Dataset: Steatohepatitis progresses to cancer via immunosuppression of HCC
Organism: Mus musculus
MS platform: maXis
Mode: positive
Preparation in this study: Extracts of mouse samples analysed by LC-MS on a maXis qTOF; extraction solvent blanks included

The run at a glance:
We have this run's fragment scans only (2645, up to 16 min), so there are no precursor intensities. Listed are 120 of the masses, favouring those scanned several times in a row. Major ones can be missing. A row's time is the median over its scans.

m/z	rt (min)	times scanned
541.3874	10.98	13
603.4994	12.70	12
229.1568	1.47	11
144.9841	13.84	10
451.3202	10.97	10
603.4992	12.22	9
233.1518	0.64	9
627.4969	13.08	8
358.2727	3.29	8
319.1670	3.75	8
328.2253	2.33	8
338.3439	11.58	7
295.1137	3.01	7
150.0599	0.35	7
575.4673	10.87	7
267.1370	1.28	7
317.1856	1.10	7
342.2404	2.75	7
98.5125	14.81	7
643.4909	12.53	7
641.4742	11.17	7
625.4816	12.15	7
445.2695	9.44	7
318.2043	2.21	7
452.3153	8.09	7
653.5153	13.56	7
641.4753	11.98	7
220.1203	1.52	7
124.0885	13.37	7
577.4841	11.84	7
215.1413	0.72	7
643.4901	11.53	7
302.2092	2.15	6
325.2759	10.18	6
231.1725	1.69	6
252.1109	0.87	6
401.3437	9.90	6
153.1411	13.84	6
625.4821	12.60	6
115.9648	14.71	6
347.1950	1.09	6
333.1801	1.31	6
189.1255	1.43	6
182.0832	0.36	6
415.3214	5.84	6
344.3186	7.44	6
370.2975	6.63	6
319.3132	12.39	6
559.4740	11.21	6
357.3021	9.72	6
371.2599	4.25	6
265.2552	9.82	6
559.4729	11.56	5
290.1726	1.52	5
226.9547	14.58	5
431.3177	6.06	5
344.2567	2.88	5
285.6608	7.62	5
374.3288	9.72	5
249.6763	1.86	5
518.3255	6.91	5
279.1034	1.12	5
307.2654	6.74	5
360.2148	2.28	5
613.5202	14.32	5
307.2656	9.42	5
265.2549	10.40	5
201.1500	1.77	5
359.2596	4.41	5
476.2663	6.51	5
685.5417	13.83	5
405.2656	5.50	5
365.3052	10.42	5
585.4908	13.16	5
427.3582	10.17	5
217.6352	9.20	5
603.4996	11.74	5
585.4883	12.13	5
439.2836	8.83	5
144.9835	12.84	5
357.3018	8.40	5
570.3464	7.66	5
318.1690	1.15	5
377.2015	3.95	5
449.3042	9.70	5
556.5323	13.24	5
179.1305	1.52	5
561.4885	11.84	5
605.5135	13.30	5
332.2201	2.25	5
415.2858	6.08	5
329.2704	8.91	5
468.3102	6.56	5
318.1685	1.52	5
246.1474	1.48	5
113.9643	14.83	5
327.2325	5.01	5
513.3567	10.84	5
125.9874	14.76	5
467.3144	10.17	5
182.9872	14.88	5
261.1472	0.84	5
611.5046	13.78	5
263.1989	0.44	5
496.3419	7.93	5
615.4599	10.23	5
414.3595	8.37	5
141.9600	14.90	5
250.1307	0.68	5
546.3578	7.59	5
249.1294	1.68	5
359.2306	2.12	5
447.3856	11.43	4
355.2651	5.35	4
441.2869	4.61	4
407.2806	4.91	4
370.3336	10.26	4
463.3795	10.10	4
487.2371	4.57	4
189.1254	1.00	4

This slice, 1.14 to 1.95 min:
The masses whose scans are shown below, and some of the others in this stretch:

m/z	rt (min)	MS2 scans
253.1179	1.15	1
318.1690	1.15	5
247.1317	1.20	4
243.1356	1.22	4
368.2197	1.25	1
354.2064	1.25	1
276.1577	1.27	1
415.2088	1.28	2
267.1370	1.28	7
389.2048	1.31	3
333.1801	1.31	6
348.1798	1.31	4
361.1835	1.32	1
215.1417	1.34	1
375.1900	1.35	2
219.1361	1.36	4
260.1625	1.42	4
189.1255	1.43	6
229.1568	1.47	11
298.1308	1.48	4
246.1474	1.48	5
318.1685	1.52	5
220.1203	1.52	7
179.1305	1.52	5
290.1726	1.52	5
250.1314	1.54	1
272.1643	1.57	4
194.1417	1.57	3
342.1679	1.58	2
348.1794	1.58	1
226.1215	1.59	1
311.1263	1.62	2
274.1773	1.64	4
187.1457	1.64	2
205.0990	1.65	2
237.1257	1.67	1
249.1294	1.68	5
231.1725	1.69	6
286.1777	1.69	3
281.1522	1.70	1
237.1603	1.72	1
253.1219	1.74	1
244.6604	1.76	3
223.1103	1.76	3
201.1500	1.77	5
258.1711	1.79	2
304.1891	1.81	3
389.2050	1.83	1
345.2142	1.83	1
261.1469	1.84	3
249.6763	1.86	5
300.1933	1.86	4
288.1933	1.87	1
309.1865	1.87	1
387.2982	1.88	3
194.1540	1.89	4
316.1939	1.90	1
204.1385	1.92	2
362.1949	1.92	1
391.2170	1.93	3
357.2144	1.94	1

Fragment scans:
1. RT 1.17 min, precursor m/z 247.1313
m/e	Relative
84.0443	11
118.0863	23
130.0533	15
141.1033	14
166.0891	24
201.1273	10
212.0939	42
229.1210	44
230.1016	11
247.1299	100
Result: Likely formula C10H18N2O5 ([M+H]+, ion C10H19N2O5+). Confidence 0.97. Likely class: Carboxylic acids and derivatives.
Ranked candidates for C10H18N2O5 [M+H]+:
  gamma-glutamylvaline, CC(C)C(NC(=O)CCC(N)C(=O)O)C(=O)O, p=15%
  something else, p=85%
Peak assignments:
  84.0443: C4H6NO+ loss of C6H13NO4
  118.0863: C5H12NO2+ loss of C5H7NO3
  141.1033: C7H13N2O+ loss of C3H6O4
  166.0891: C9H12NO2+
  212.0939: C10H14NO4+ loss of H2O + NH3
  229.1210: C10H17N2O4+ loss of H2O
  230.1016: C10H16NO5+ loss of NH3
  247.1299: C10H19N2O5+ (precursor)

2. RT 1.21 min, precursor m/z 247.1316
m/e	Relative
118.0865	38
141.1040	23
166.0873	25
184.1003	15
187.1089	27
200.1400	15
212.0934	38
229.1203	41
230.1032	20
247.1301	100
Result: The ion is C10H19N2O5+. Confidence 1.00. Likely class: Carboxylic acids and derivatives.
Peak assignments:
  118.0865: C5H12NO2+ loss of C5H7NO3
  141.1040: C7H13N2O+ loss of C3H6O4
  166.0873: C9H12NO2+
  187.1089: C8H15N2O3+ loss of C2H4O2
  212.0934: C10H14NO4+ loss of H2O + NH3
  229.1203: C10H17N2O4+ loss of H2O
  230.1032: C10H16NO5+ loss of NH3
  247.1301: C10H19N2O5+ (precursor)

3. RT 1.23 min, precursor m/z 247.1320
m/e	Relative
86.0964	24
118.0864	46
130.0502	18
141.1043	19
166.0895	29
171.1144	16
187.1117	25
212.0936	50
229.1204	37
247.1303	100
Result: Likely formula C10H18N2O5 ([M+H]+, ion C10H19N2O5+). Confidence 0.98. Likely class: Carboxylic acids and derivatives.
Ranked candidates for C10H18N2O5 [M+H]+:
  gamma-glutamylvaline, CC(C)C(NC(=O)CCC(N)C(=O)O)C(=O)O, p=15%
  something else, p=85%
Peak assignments:
  86.0964: C5H12N+ loss of C5H7NO5
  118.0864: C5H12NO2+ loss of C5H7NO3
  130.0502: C5H8NO3+ loss of C5H11NO2
  141.1043: C7H13N2O+ loss of C3H6O4
  171.1144: C8H15N2O2+ loss of C2H4O3
  212.0936: C10H14NO4+ loss of H2O + NH3
  229.1204: C10H17N2O4+ loss of H2O
  247.1303: C10H19N2O5+ (precursor)

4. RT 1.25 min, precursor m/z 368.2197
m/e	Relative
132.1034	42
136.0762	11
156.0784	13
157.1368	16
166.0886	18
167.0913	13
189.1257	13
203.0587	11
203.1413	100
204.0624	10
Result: No formula scored well. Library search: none.

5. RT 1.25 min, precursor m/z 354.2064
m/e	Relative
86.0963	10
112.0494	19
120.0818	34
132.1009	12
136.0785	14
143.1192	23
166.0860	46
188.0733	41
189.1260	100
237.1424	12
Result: Tentatively the lipid FA 11:1 amide of phenylalanine (C20H29NO3, [M+Na]+). Confidence 0.60.
Peak assignments:
  86.0963: C5H12N+
  120.0818: C8H10N+
  188.0733: C11H10NO2+ loss of C9H19NaO
  189.1260: C11H18NaO+ loss of C9H11NO2

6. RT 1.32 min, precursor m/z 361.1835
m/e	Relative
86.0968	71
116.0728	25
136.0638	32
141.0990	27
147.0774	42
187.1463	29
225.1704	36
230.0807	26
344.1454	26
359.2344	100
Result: Low-mass fragments fit 116.0728 C5H10NO2+, 86.0968 C5H12N+. No formula scored well. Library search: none.

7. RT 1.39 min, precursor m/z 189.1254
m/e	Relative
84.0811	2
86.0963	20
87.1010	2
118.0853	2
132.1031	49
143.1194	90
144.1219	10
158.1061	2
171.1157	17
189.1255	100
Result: Likely formula C8H16N2O3 ([M+H]+, ion C8H17N2O3+). Confidence 1.00. Likely class: Carboxylic acids and derivatives.
Ranked candidates for C8H16N2O3 [M+H]+:
  Gly-Ile, CCC(C)C(NC(=O)CN)C(=O)O, p=17%
  something else, p=83%
Peak assignments:
  86.0963: C5H12N+ loss of C3H5NO3
  132.1031: C6H14NO2+ loss of C2H3NO
  143.1194: C7H15N2O+ loss of CH2O2
  171.1157: C8H15N2O2+ loss of H2O
  189.1255: C8H17N2O3+ (precursor)

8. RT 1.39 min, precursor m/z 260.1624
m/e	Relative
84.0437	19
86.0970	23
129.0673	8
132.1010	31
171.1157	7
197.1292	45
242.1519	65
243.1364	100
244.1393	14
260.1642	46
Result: Likely formula C11H21N3O4 ([M+H]+, ion C11H22N3O4+). Confidence 0.98. Likely class: Carboxylic acids and derivatives.
Peak assignments:
  84.0437: C4H6NO+ loss of C7H16N2O3
  86.0970: C5H12N+ loss of C6H10N2O4
  129.0673: C5H9N2O2+ loss of C6H13NO2
  171.1157: C8H15N2O2+ loss of C3H7NO2
  197.1292: C10H17N2O2+ loss of CH5NO2
  242.1519: C11H20N3O3+ loss of H2O
  243.1364: C11H19N2O4+ loss of NH3
  260.1642: C11H22N3O4+ (precursor)

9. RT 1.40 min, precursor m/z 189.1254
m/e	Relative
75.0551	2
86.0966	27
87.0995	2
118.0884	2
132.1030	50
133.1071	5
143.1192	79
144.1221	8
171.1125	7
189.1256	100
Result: Likely formula C8H16N2O3 ([M+H]+, ion C8H17N2O3+). Confidence 1.00.
Ranked candidates for C8H16N2O3 [M+H]+:
  Gly-Ile, CCC(C)C(NC(=O)CN)C(=O)O, p=17%
  something else, p=83%
Peak assignments:
  86.0966: C5H12N+ loss of C3H5NO3
  132.1030: C6H14NO2+ loss of C2H3NO
  143.1192: C7H15N2O+ loss of CH2O2
  171.1125: C8H15N2O2+ loss of H2O
  189.1256: C8H17N2O3+ (precursor)

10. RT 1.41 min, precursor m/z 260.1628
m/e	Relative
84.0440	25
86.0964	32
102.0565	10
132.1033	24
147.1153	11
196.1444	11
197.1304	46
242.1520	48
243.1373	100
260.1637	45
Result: Likely formula C11H21N3O4 ([M+H]+, ion C11H22N3O4+). Confidence 0.97. Likely class: Carboxylic acids and derivatives.
Peak assignments:
  84.0440: C4H6NO+ loss of C7H16N2O3
  86.0964: C5H12N+ loss of C6H10N2O4
  102.0565: C4H8NO2+ loss of C7H14N2O2
  132.1033: C6H14NO2+ loss of C5H8N2O2
  147.1153: C6H15N2O2+ loss of C5H7NO2
  196.1444: C10H18N3O+ loss of CH2O2 + H2O
  197.1304: C10H17N2O2+ loss of CH5NO2
  242.1520: C11H20N3O3+ loss of H2O
  243.1373: C11H19N2O4+ loss of NH3
  260.1637: C11H22N3O4+ (precursor)

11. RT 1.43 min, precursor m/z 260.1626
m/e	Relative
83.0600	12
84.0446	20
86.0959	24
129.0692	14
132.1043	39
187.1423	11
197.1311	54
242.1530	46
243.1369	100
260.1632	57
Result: Likely formula C11H21N3O4 ([M+H]+, ion C11H22N3O4+). Confidence 0.96.
Peak assignments:
  83.0600: C4H7N2+ loss of C7H15NO4
  84.0446: C4H6NO+ loss of C7H16N2O3
  86.0959: C5H12N+ loss of C6H10N2O4
  129.0692: C10H9+
  132.1043: C6H14NO2+ loss of C5H8N2O2
  197.1311: C10H17N2O2+ loss of CH5NO2
  242.1530: C11H20N3O3+ loss of H2O
  243.1369: C11H19N2O4+ loss of NH3
  260.1632: C11H22N3O4+ (precursor)

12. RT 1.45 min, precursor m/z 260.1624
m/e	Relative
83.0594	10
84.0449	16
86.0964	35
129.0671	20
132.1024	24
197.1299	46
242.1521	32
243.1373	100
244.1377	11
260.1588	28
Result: Likely formula C11H21N3O4 ([M+H]+, ion C11H22N3O4+). Confidence 0.97. Likely class: Carboxylic acids and derivatives.
Peak assignments:
  83.0594: C4H7N2+ loss of C7H15NO4
  84.0449: C4H6NO+ loss of C7H16N2O3
  86.0964: C5H12N+ loss of C6H10N2O4
  129.0671: C5H9N2O2+ loss of C6H13NO2
  132.1024: C6H14NO2+ loss of C5H8N2O2
  197.1299: C10H17N2O2+ loss of CH5NO2
  242.1521: C11H20N3O3+ loss of H2O
  243.1373: C11H19N2O4+ loss of NH3

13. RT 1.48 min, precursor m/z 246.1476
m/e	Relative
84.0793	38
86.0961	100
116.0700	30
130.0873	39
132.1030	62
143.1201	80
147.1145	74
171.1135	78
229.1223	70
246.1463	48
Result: Likely formula C10H19N3O4 ([M+H]+, ion C10H20N3O4+). Confidence 0.99.
Peak assignments:
  86.0961: C5H12N+ loss of C5H8N2O4
  116.0700: C5H10NO2+ loss of C5H10N2O2
  130.0873: C6H12NO2+ loss of C4H8N2O2
  132.1030: C6H14NO2+ loss of C4H6N2O2
  143.1201: C7H15N2O+ loss of C3H5NO3
  147.1145: C6H15N2O2+ loss of C4H5NO2
  171.1135: C8H15N2O2+ loss of C2H5NO2
  246.1463: C10H20N3O4+ (precursor)

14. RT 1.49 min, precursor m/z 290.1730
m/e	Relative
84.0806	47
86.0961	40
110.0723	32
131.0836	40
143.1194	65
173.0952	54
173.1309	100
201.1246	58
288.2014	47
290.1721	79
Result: Likely formula C12H23N3O5 ([M+H]+, ion C12H24N3O5+). Confidence 0.98.
Peak assignments:
  84.0806: C5H10N+
  86.0961: C5H12N+
  110.0723: C5H8N3+ loss of C7H16O5
  131.0836: C5H11N2O2+ loss of C7H13NO3
  143.1194: C7H15N2O+ loss of C5H9NO4
  173.1309: C8H17N2O2+ loss of C4H7NO3
  201.1246: C9H17N2O3+ loss of C3H7NO2
  290.1721: C12H24N3O5+ (precursor)

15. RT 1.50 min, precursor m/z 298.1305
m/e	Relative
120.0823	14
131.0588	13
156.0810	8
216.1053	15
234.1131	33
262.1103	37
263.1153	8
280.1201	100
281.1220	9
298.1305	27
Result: Likely formula C14H19NO6 ([M+H]+, ion C14H20NO6+). Confidence 0.92. Likely class: Carboxylic acids and derivatives.
Ranked candidates for C14H19NO6 [M+H]+:
  O=C(O)C(Cc1ccccc1)NCC1(O)OCC(O)C1O, p=24%
  O=C(O)C(Cc1ccccc1)NCC(=O)C(O)C(O)CO, p=19%
  something else, p=57%
Peak assignments:
  120.0823: C8H10N+ loss of C6H10O6
  156.0810: C11H10N+
  216.1053: C13H14NO2+
  234.1131: C13H16NO3+ loss of CH2O2 + H2O
  262.1103: C14H16NO4+ loss of 2 H2O
  280.1201: C14H18NO5+ loss of H2O
  298.1305: C14H20NO6+ (precursor)

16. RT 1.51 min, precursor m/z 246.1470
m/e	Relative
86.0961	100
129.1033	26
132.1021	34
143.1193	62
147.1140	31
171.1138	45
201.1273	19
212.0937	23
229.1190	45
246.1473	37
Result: Likely formula C10H19N3O4 ([M+H]+, ion C10H20N3O4+). Confidence 0.98.
Peak assignments:
  86.0961: C5H12N+ loss of C5H8N2O4
  129.1033: C6H13N2O+ loss of C4H7NO3
  132.1021: C6H14NO2+ loss of C4H6N2O2
  143.1193: C7H15N2O+ loss of C3H5NO3
  147.1140: C6H15N2O2+ loss of C4H5NO2
  171.1138: C8H15N2O2+ loss of C2H5NO2
  229.1190: C10H17N2O4+ loss of NH3
  246.1473: C10H20N3O4+ (precursor)

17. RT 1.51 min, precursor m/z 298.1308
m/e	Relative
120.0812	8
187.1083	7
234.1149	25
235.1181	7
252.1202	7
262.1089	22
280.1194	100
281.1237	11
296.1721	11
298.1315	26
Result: Likely formula C14H19NO6 ([M+H]+, ion C14H20NO6+). Confidence 0.92.
Ranked candidates for C14H19NO6 [M+H]+:
  O=C(O)C(Cc1ccccc1)NCC1(O)OCC(O)C1O, p=24%
  O=C(O)C(Cc1ccccc1)NCC(=O)C(O)C(O)CO, p=19%
  something else, p=57%
Peak assignments:
  120.0812: C8H10N+ loss of C6H10O6
  234.1149: C13H16NO3+ loss of CH2O2 + H2O
  262.1089: C14H16NO4+ loss of 2 H2O
  280.1194: C14H18NO5+ loss of H2O
  298.1315: C14H20NO6+ (precursor)

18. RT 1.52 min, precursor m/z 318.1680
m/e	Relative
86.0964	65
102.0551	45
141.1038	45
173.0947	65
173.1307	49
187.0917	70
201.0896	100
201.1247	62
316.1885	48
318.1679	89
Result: Likely formula C13H23N3O6 ([M+H]+, ion C13H24N3O6+). Confidence 0.93.
Peak assignments:
  86.0964: C5H12N+
  102.0551: C4H8NO2+
  141.1038: C7H13N2O+ loss of C6H11NO5
  173.0947: C7H13N2O3+ loss of C6H11NO3
  173.1307: C8H17N2O2+ loss of C5H7NO4
  201.0896: C8H13N2O4+ loss of C5H11NO2
  201.1247: C9H17N2O3+ loss of C4H7NO3
  318.1679: C13H24N3O6+ (precursor)

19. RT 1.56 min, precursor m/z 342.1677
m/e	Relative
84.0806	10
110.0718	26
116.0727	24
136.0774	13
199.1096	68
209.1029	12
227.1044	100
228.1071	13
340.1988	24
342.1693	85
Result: Likely formula C15H23N3O6 ([M+H]+, ion C15H24N3O6+). Confidence 0.93.
Ranked candidates for C15H23N3O6 [M+H]+:
  Pro-Glu-Pro, O=C(O)CCC(NC(=O)C1CCCN1)C(=O)N1CCCC1C(=O)O, p=24%
  something else, p=76%
Peak assignments:
  84.0806: C5H10N+
  110.0718: C5H8N3+
  116.0727: C5H10NO2+
  136.0774: C8H10NO+
  199.1096: C9H15N2O3+ loss of C6H9NO3
  209.1029: C8H17O6+ loss of C7H7N3
  227.1044: C10H15N2O4+ loss of C5H9NO2
  342.1693: C15H24N3O6+ (precursor)

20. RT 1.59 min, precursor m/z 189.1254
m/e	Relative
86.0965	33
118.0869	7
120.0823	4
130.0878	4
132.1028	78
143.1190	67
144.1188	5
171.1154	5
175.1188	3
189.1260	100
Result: Likely formula C8H16N2O3 ([M+H]+, ion C8H17N2O3+). Confidence 0.98.
Ranked candidates for C8H16N2O3 [M+H]+:
  Gly-Ile, CCC(C)C(NC(=O)CN)C(=O)O, p=17%
  something else, p=83%
Peak assignments:
  86.0965: C5H12N+ loss of C3H5NO3
  118.0869: C5H12NO2+ loss of C3H5NO
  130.0878: C6H12NO2+ loss of C2H5NO
  132.1028: C6H14NO2+ loss of C2H3NO
  143.1190: C7H15N2O+ loss of CH2O2
  171.1154: C8H15N2O2+ loss of H2O
  189.1260: C8H17N2O3+ (precursor)

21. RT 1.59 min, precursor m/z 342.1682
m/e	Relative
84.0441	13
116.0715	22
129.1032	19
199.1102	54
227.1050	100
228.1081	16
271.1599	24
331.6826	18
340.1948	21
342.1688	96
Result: Likely formula C15H23N3O6 ([M+H]+, ion C15H24N3O6+). Confidence 0.93.
Ranked candidates for C15H23N3O6 [M+H]+:
  Pro-Glu-Pro, O=C(O)CCC(NC(=O)C1CCCN1)C(=O)N1CCCC1C(=O)O, p=24%
  something else, p=76%
Peak assignments:
  84.0441: C4H6NO+
  116.0715: C5H10NO2+
  129.1032: C6H13N2O+
  199.1102: C9H15N2O3+ loss of C6H9NO3
  227.1050: C10H15N2O4+ loss of C5H9NO2
  342.1688: C15H24N3O6+ (precursor)

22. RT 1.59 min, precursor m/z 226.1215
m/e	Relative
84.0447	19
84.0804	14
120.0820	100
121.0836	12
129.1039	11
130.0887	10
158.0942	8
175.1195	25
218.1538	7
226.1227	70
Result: Ranked ion formulas (unconfirmed): C10H16N3O3+ 0.61; C8H21NO4P+ 0.23. The first would be C10H15N3O3 as [M+H]+. Assuming C10H16N3O3+: assigned product ions: 158.0942 C6H12N3O2+, 130.0887 C6H12NO2+, 129.1039 C6H13N2O+, 120.0820 C8H10N+, 84.0804 C5H10N+, 84.0447 C4H6NO+. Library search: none.

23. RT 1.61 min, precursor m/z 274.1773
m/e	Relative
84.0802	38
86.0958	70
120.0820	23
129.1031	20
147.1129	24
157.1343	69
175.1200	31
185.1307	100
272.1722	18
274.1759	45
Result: Likely formula C12H23N3O4 ([M+H]+, ion C12H24N3O4+). Confidence 0.87.
Peak assignments:
  84.0802: C5H10N+ loss of C7H14N2O4
  86.0958: C5H12N+ loss of C7H12N2O4
  120.0820: C8H10N+
  129.1031: C6H13N2O+ loss of C6H11NO3
  147.1129: C6H15N2O2+ loss of C6H9NO2
  157.1343: C8H17N2O+ loss of C4H7NO3
  185.1307: C9H17N2O2+ loss of C3H7NO2
  274.1759: C12H24N3O4+ (precursor)

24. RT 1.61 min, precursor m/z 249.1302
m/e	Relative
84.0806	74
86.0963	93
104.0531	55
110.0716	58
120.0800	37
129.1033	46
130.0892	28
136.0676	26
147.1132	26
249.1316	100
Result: Low-mass fragments fit 86.0963 C5H12N+, 84.0806 C5H10N+. No formula scored well. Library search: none.

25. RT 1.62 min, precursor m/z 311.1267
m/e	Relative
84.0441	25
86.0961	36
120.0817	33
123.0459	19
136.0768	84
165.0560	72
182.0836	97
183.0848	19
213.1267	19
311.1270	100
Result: Formula C14H18N2O6, ion [M+H]+. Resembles Glutamyltyrosine (NC(CCC(O)=NC(Cc1ccc(O)cc1)C(=O)O)C(=O)O) but not peak for peak; possibly an isomer. The isomer alpha-Glutamyl-Tyrosine (NC(CCC(=O)O)C(=O)NC(Cc1ccc(O)cc1)C(=O)O) fits about as well.
Peak assignments:
  84.0441: C4H6NO+
  123.0459: C7H7O2+ loss of C7H12N2O4
  136.0768: C8H10NO+ loss of C6H9NO5
  165.0560: C9H9O3+ loss of C5H10N2O3
  182.0836: C9H12NO3+ loss of C5H7NO3
  311.1270: C14H19N2O6+ (precursor)

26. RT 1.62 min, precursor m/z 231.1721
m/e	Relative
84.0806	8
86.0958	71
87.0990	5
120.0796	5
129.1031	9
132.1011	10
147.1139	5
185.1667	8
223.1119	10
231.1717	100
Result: Likely formula C11H22N2O3 ([M+H]+, ion C11H23N2O3+). Confidence 0.99.
Ranked candidates for C11H22N2O3 [M+H]+:
  CCCCNCC(=O)NC(C(=O)O)C(C)C, p=16%
  Leucylvaline, CC(C)CC(N)C(=O)NC(C(=O)O)C(C)C, p=4%
  something else, p=80%
Peak assignments:
  84.0806: C5H10N+ loss of C6H13NO3
  86.0958: C5H12N+ loss of C6H11NO3
  129.1031: C6H13N2O+ loss of C5H10O2
  132.1011: C6H14NO2+ loss of C5H9NO
  147.1139: C6H15N2O2+ loss of C5H8O
  185.1667: C10H21N2O+ loss of CH2O2
  231.1717: C11H23N2O3+ (precursor)

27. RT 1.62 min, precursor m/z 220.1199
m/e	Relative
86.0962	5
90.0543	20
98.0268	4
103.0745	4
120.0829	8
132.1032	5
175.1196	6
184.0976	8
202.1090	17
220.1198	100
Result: Tentatively pantothenic acid, CC(C)(CO)C(O)C(=O)NCCC(=O)O or a related isomer (C9H17NO5, [M+H]+). A better scan would help confirm this. Confidence 0.51.
Ranked candidates for C9H17NO5 [M+H]+:
  pantothenic acid, CC(C)(CO)C(O)C(=O)NCCC(=O)O, p=32%
  something else, p=68%
Peak assignments:
  86.0962: C5H12N+ loss of C4H6O5
  90.0543: C3H8NO2+ loss of C6H10O3
  103.0745: C5H11O2+ loss of C4H7NO3
  120.0829: C8H10N+
  132.1032: C6H14NO2+ loss of C3H4O3
  184.0976: C9H14NO3+ loss of 2 H2O
  202.1090: C9H16NO4+ loss of H2O
  220.1198: C9H18NO5+ (precursor)

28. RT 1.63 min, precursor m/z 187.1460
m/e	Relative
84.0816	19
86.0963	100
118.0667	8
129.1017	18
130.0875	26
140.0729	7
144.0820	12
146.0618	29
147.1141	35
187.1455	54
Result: Likely formula C9H18N2O2 ([M+H]+, ion C9H19N2O2+). Confidence 0.86.
Peak assignments:
  84.0816: C5H10N+ loss of C4H9NO2
  86.0963: C5H12N+ loss of C4H7NO2
  129.1017: C6H13N2O+ loss of C3H6O
  130.0875: C6H12NO2+ loss of C3H7N
  147.1141: C6H15N2O2+ loss of C3H4
  187.1455: C9H19N2O2+ (precursor)

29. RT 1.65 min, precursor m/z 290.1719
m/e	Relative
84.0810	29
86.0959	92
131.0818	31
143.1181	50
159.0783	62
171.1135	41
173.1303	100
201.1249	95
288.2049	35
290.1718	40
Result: Likely formula C12H23N3O5 ([M+H]+, ion C12H24N3O5+). Confidence 0.94.
Peak assignments:
  84.0810: C5H10N+
  86.0959: C5H12N+
  131.0818: C5H11N2O2+ loss of C7H13NO3
  143.1181: C7H15N2O+ loss of C5H9NO4
  159.0783: C6H11N2O3+ loss of C6H13NO2
  171.1135: C8H15N2O2+ loss of C4H9NO3
  173.1303: C8H17N2O2+ loss of C4H7NO3
  201.1249: C9H17N2O3+ loss of C3H7NO2
  290.1718: C12H24N3O5+ (precursor)

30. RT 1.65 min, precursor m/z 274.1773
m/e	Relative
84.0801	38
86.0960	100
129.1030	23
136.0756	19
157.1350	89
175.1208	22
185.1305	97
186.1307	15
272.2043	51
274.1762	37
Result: Likely formula C12H23N3O4 ([M+H]+, ion C12H24N3O4+). Confidence 0.88.
Peak assignments:
  84.0801: C5H10N+ loss of C7H14N2O4
  86.0960: C5H12N+ loss of C7H12N2O4
  129.1030: C6H13N2O+ loss of C6H11NO3
  136.0756: C8H10NO+
  157.1350: C8H17N2O+ loss of C4H7NO3
  185.1305: C9H17N2O2+ loss of C3H7NO2
  274.1762: C12H24N3O4+ (precursor)

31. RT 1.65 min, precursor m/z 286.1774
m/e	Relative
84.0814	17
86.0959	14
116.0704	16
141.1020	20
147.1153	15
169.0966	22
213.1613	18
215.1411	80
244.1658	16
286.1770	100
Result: Likely formula C13H23N3O4 ([M+H]+, ion C13H24N3O4+). Confidence 0.75.
Ranked candidates for C13H23N3O4 [M+H]+:
  Ala-Pro-Val, CC(N)C(=O)N1CCCC1C(=O)NC(C(=O)O)C(C)C, p=24%
  something else, p=76%
Peak assignments:
  84.0814: C5H10N+
  86.0959: C5H12N+
  116.0704: C5H10NO2+ loss of C8H14N2O2
  141.1020: C7H13N2O+ loss of C6H11NO3
  147.1153: C6H15N2O2+ loss of C7H9NO2
  169.0966: C8H13N2O2+ loss of C5H11NO2
  213.1613: C11H21N2O2+ loss of C2H3NO2
  215.1411: C10H19N2O3+ loss of C3H5NO
  244.1658: C11H22N3O3+ loss of C2H2O
  286.1770: C13H24N3O4+ (precursor)

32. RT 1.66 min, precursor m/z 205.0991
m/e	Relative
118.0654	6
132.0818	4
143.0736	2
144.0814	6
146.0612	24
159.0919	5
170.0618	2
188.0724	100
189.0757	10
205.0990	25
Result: C11H12N2O2, seen as [M+H]+. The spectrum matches Tryptophan, NC(Cc1c[nH]c2ccccc12)C(=O)O (MSI level 2). Could also be O=C(O)CNCc1c[nH]c2ccccc12.
Peak assignments:
  118.0654: C8H8N+ loss of C3H5NO2
  132.0818: C9H10N+ loss of C2H3NO2
  144.0814: C10H10N+ loss of CH3NO2
  146.0612: C9H8NO+ loss of C2H5NO
  159.0919: C10H11N2+ loss of CH2O2
  170.0618: C11H8NO+ loss of H2O + NH3
  188.0724: C11H10NO2+ loss of NH3
  205.0990: C11H13N2O2+ (precursor)

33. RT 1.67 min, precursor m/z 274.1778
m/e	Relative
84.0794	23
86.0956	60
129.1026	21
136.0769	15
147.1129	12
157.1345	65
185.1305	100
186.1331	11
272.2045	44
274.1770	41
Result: Likely formula C12H23N3O4 ([M+H]+, ion C12H24N3O4+). Confidence 0.87.
Peak assignments:
  86.0956: C5H12N+ loss of C7H12N2O4
  129.1026: C6H13N2O+ loss of C6H11NO3
  136.0769: C8H10NO+
  147.1129: C6H15N2O2+ loss of C6H9NO2
  157.1345: C8H17N2O+ loss of C4H7NO3
  185.1305: C9H17N2O2+ loss of C3H7NO2
  274.1770: C12H24N3O4+ (precursor)

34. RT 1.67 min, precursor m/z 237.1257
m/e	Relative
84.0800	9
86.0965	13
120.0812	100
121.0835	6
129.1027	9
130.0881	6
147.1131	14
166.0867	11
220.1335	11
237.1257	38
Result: Likely formula C12H16N2O3 ([M+H]+, ion C12H17N2O3+). Confidence 0.96.
Peak assignments:
  84.0800: C5H10N+ loss of C7H7NO3
  86.0965: C5H12N+ loss of C7H5NO3
  120.0812: C8H10N+ loss of C4H7NO3
  129.1027: C6H13N2O+ loss of C6H4O2
  130.0881: C6H12NO2+ loss of C6H5NO
  166.0867: C9H12NO2+ loss of C3H5NO
  237.1257: C12H17N2O3+ (precursor)

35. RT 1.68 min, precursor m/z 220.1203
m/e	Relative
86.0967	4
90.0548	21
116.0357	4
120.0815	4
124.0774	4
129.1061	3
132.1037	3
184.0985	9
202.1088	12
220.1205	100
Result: [M+H]+ of C9H17NO5, probably pantothenic acid, CC(C)(CO)C(O)C(=O)NCCC(=O)O. Confidence 0.87.
Ranked candidates for C9H17NO5 [M+H]+:
  pantothenic acid, CC(C)(CO)C(O)C(=O)NCCC(=O)O, p=87%
  something else, p=13%
Peak assignments:
  86.0967: C5H12N+ loss of C4H6O5
  90.0548: C3H8NO2+ loss of C6H10O3
  116.0357: C4H6NO3+ (*C(=O)NCCC(=O)O)
  120.0815: C8H10N+
  124.0774: C7H10NO+
  132.1037: C6H14NO2+ loss of C3H4O3
  184.0985: C9H14NO3+ loss of 2 H2O
  202.1088: C9H16NO4+ loss of H2O
  220.1205: C9H18NO5+ (precursor)

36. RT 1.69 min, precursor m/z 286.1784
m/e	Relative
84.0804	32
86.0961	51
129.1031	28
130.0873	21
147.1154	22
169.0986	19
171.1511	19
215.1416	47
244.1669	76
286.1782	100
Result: Ion formula probably C13H24N3O4+. A better scan would help confirm this. Confidence 0.83.
Ranked candidates for C13H23N3O4 [M+H]+:
  CC(C)CC(N)C(=O)NCC(=O)N1CCCC1C(=O)O, p=16%
  Ile-Gly-Pro, CCC(C)C(N)C(=O)NCC(=O)N1CCCC1C(=O)O, p=10%
  Gly-Leu-Pro, CC(C)CC(NC(=O)CN)C(=O)N1CCCC1C(=O)O, p=5%
  Gly-Ile-Pro, CCC(C)C(NC(=O)CN)C(=O)N1CCCC1C(=O)O, p=3%
  something else, p=66%
Peak assignments:
  84.0804: C5H10N+
  86.0961: C5H12N+
  129.1031: C6H13N2O+ loss of C7H11NO3
  130.0873: C6H12NO2+ loss of C7H12N2O2
  147.1154: C6H15N2O2+ loss of C7H9NO2
  169.0986: C8H13N2O2+ loss of C5H11NO2
  171.1511: C9H19N2O+ loss of C4H5NO3
  215.1416: C10H19N2O3+ loss of C3H5NO
  244.1669: C11H22N3O3+ loss of C2H2O
  286.1782: C13H24N3O4+ (precursor)

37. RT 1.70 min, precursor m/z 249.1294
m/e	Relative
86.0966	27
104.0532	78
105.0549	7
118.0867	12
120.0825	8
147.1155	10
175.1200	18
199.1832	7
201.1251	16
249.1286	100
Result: Tentatively met-val, CSCCC(N)C(=O)NC(C(=O)O)C(C)C or a related isomer (C10H20N2O3S, [M+H]+). Confidence 0.53.
Peak assignments:
  86.0966: C5H12N+ loss of C5H9NO3S
  104.0532: C4H10NS+ loss of C6H11NO3
  118.0867: C5H12NO2+ loss of C5H9NOS
  120.0825: C8H10N+
  147.1155: C6H15N2O2+ loss of C4H6OS
  201.1251: C9H17N2O3+ loss of CH4S
  249.1286: C10H21N2O3S+ (precursor)

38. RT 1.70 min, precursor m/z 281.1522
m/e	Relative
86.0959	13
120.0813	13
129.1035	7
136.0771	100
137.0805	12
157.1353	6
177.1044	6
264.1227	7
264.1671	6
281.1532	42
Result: [M+H]+ of C14H20N2O4. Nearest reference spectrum Tyrosyl-Valine, CC(C)C(NC(=O)C(N)Cc1ccc(O)cc1)C(=O)O; the fit is partial, so an isomer is as likely.
Peak assignments:
  86.0959: C5H12N+ loss of C9H9NO4
  120.0813: C8H10N+ loss of C6H11NO4
  129.1035: C6H13N2O+ loss of C8H8O3
  136.0771: C8H10NO+ loss of C6H11NO3
  264.1227: C14H18NO4+ loss of NH3
  281.1532: C14H21N2O4+ (precursor)

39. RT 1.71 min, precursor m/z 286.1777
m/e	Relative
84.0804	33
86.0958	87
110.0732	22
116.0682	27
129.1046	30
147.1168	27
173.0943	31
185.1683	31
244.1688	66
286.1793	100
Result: Likely formula C13H23N3O4 ([M+H]+, ion C13H24N3O4+). A better scan would help confirm this. Confidence 0.93.
Peak assignments:
  84.0804: C5H10N+
  86.0958: C5H12N+
  129.1046: C6H13N2O+ loss of C7H11NO3
  147.1168: C11H15+ loss of C2H9N3O4
  173.0943: C7H13N2O3+ loss of C6H11NO
  286.1793: C13H24N3O4+ (precursor)

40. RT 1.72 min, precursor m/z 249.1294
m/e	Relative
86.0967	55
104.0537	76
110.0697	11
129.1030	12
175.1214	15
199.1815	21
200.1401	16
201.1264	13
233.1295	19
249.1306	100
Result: Tentatively met-val, CSCCC(N)C(=O)NC(C(=O)O)C(C)C or a related isomer (C10H20N2O3S, [M+H]+). Confidence 0.52.
Peak assignments:
  86.0967: C5H12N+ loss of C5H9NO3S
  104.0537: C4H10NS+ loss of C6H11NO3
  129.1030: C6H13N2O+ loss of C4H8O2S
  201.1264: C9H17N2O3+ loss of CH4S
  249.1306: C10H21N2O3S+ (precursor)

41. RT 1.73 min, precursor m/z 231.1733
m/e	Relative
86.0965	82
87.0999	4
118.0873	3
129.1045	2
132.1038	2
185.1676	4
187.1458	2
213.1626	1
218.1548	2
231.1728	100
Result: Tentatively H-Ile-Val-OH, CCC(C)C(N)C(=O)NC(C(=O)O)C(C)C or a related isomer (C11H22N2O3, [M+H]+). Confidence 0.50.
Peak assignments:
  86.0965: C5H12N+ loss of C6H11NO3
  185.1676: C10H21N2O+ loss of CH2O2
  231.1728: C11H23N2O3+ (precursor)

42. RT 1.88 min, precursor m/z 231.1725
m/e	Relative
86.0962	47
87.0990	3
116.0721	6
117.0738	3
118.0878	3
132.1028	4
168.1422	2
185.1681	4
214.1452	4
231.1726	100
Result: The ion is C11H23N2O3+. Confidence 1.00.
Peak assignments:
  86.0962: C5H12N+ loss of C6H11NO3
  116.0721: C5H10NO2+ loss of C6H13NO
  118.0878: C5H12NO2+ loss of C6H11NO
  132.1028: C6H14NO2+ loss of C5H9NO
  185.1681: C10H21N2O+ loss of CH2O2
  214.1452: C11H20NO3+ loss of NH3
  231.1726: C11H23N2O3+ (precursor)

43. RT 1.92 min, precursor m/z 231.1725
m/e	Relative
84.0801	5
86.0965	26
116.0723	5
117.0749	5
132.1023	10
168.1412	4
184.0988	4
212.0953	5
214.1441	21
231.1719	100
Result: Likely formula C11H22N2O3 ([M+H]+, ion C11H23N2O3+). Confidence 0.93.
Ranked candidates for C11H22N2O3 [M+H]+:
  2-(5-aminopentanoylamino)-4-methylpentanoic acid, CC(C)CC(NC(=O)CCCCN)C(=O)O, p=20%
  something else, p=80%
Peak assignments:
  84.0801: C5H10N+ loss of C6H13NO3
  86.0965: C5H12N+ loss of C6H11NO3
  116.0723: C5H10NO2+ loss of C6H13NO
  132.1023: C6H14NO2+ loss of C5H9NO
  168.1412: C10H18NO+ loss of CH5NO2
  214.1441: C11H20NO3+ loss of NH3
  231.1719: C11H23N2O3+ (precursor)

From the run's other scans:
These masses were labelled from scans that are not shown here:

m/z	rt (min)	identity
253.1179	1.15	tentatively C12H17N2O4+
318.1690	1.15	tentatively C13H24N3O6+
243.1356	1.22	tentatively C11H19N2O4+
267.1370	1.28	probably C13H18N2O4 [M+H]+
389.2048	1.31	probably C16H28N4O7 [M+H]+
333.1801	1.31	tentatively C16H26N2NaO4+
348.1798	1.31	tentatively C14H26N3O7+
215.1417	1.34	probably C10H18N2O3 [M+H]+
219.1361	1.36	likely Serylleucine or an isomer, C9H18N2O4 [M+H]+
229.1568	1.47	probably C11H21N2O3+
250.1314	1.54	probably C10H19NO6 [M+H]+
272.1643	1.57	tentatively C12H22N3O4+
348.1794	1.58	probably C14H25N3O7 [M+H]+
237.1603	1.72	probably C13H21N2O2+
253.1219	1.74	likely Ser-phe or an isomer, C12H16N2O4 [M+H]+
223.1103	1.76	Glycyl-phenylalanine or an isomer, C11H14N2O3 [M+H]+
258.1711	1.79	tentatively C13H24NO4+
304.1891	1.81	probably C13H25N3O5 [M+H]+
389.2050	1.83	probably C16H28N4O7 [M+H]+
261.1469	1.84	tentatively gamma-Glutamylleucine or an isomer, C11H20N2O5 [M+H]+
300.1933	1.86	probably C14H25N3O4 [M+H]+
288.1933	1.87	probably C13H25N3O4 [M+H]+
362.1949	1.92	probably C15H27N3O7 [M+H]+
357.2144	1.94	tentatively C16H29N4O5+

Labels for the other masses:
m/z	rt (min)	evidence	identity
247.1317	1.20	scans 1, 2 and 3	probably C10H18N2O5 [M+H]+
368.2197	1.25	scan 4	unassigned
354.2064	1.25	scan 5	tentatively FA 11:1 amide of phenylalanine, C20H29NO3 [M+Na]+
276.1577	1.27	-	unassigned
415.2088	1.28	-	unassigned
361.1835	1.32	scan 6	unassigned
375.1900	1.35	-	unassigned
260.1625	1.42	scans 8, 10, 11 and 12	probably C11H21N3O4 [M+H]+
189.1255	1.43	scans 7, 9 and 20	probably C8H16N2O3 [M+H]+
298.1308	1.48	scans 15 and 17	probably C14H19NO6 [M+H]+
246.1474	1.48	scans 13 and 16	probably C10H19N3O4 [M+H]+
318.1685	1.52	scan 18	probably C13H23N3O6 [M+H]+
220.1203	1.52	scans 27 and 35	likely pantothenic acid, C9H17NO5 [M+H]+
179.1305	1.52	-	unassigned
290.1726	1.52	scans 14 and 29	probably C12H23N3O5 [M+H]+
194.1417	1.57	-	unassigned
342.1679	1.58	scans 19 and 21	probably C15H23N3O6 [M+H]+
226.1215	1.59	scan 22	unassigned
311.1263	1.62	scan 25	tentatively Glutamyltyrosine or an isomer, C14H18N2O6 [M+H]+
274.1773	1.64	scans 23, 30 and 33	probably C12H23N3O4 [M+H]+
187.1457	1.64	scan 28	probably C9H18N2O2 [M+H]+
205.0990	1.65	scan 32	putatively Tryptophan or an isomer, C11H12N2O2 [M+H]+
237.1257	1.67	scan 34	probably C12H16N2O3 [M+H]+
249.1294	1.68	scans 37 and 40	tentatively met-val or an isomer, C10H20N2O3S [M+H]+
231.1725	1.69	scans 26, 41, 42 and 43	tentatively H-Ile-Val-OH or an isomer, C11H22N2O3 [M+H]+
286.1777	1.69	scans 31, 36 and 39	probably C13H23N3O4 [M+H]+
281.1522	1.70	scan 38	tentatively Tyrosyl-Valine or an isomer, C14H20N2O4 [M+H]+
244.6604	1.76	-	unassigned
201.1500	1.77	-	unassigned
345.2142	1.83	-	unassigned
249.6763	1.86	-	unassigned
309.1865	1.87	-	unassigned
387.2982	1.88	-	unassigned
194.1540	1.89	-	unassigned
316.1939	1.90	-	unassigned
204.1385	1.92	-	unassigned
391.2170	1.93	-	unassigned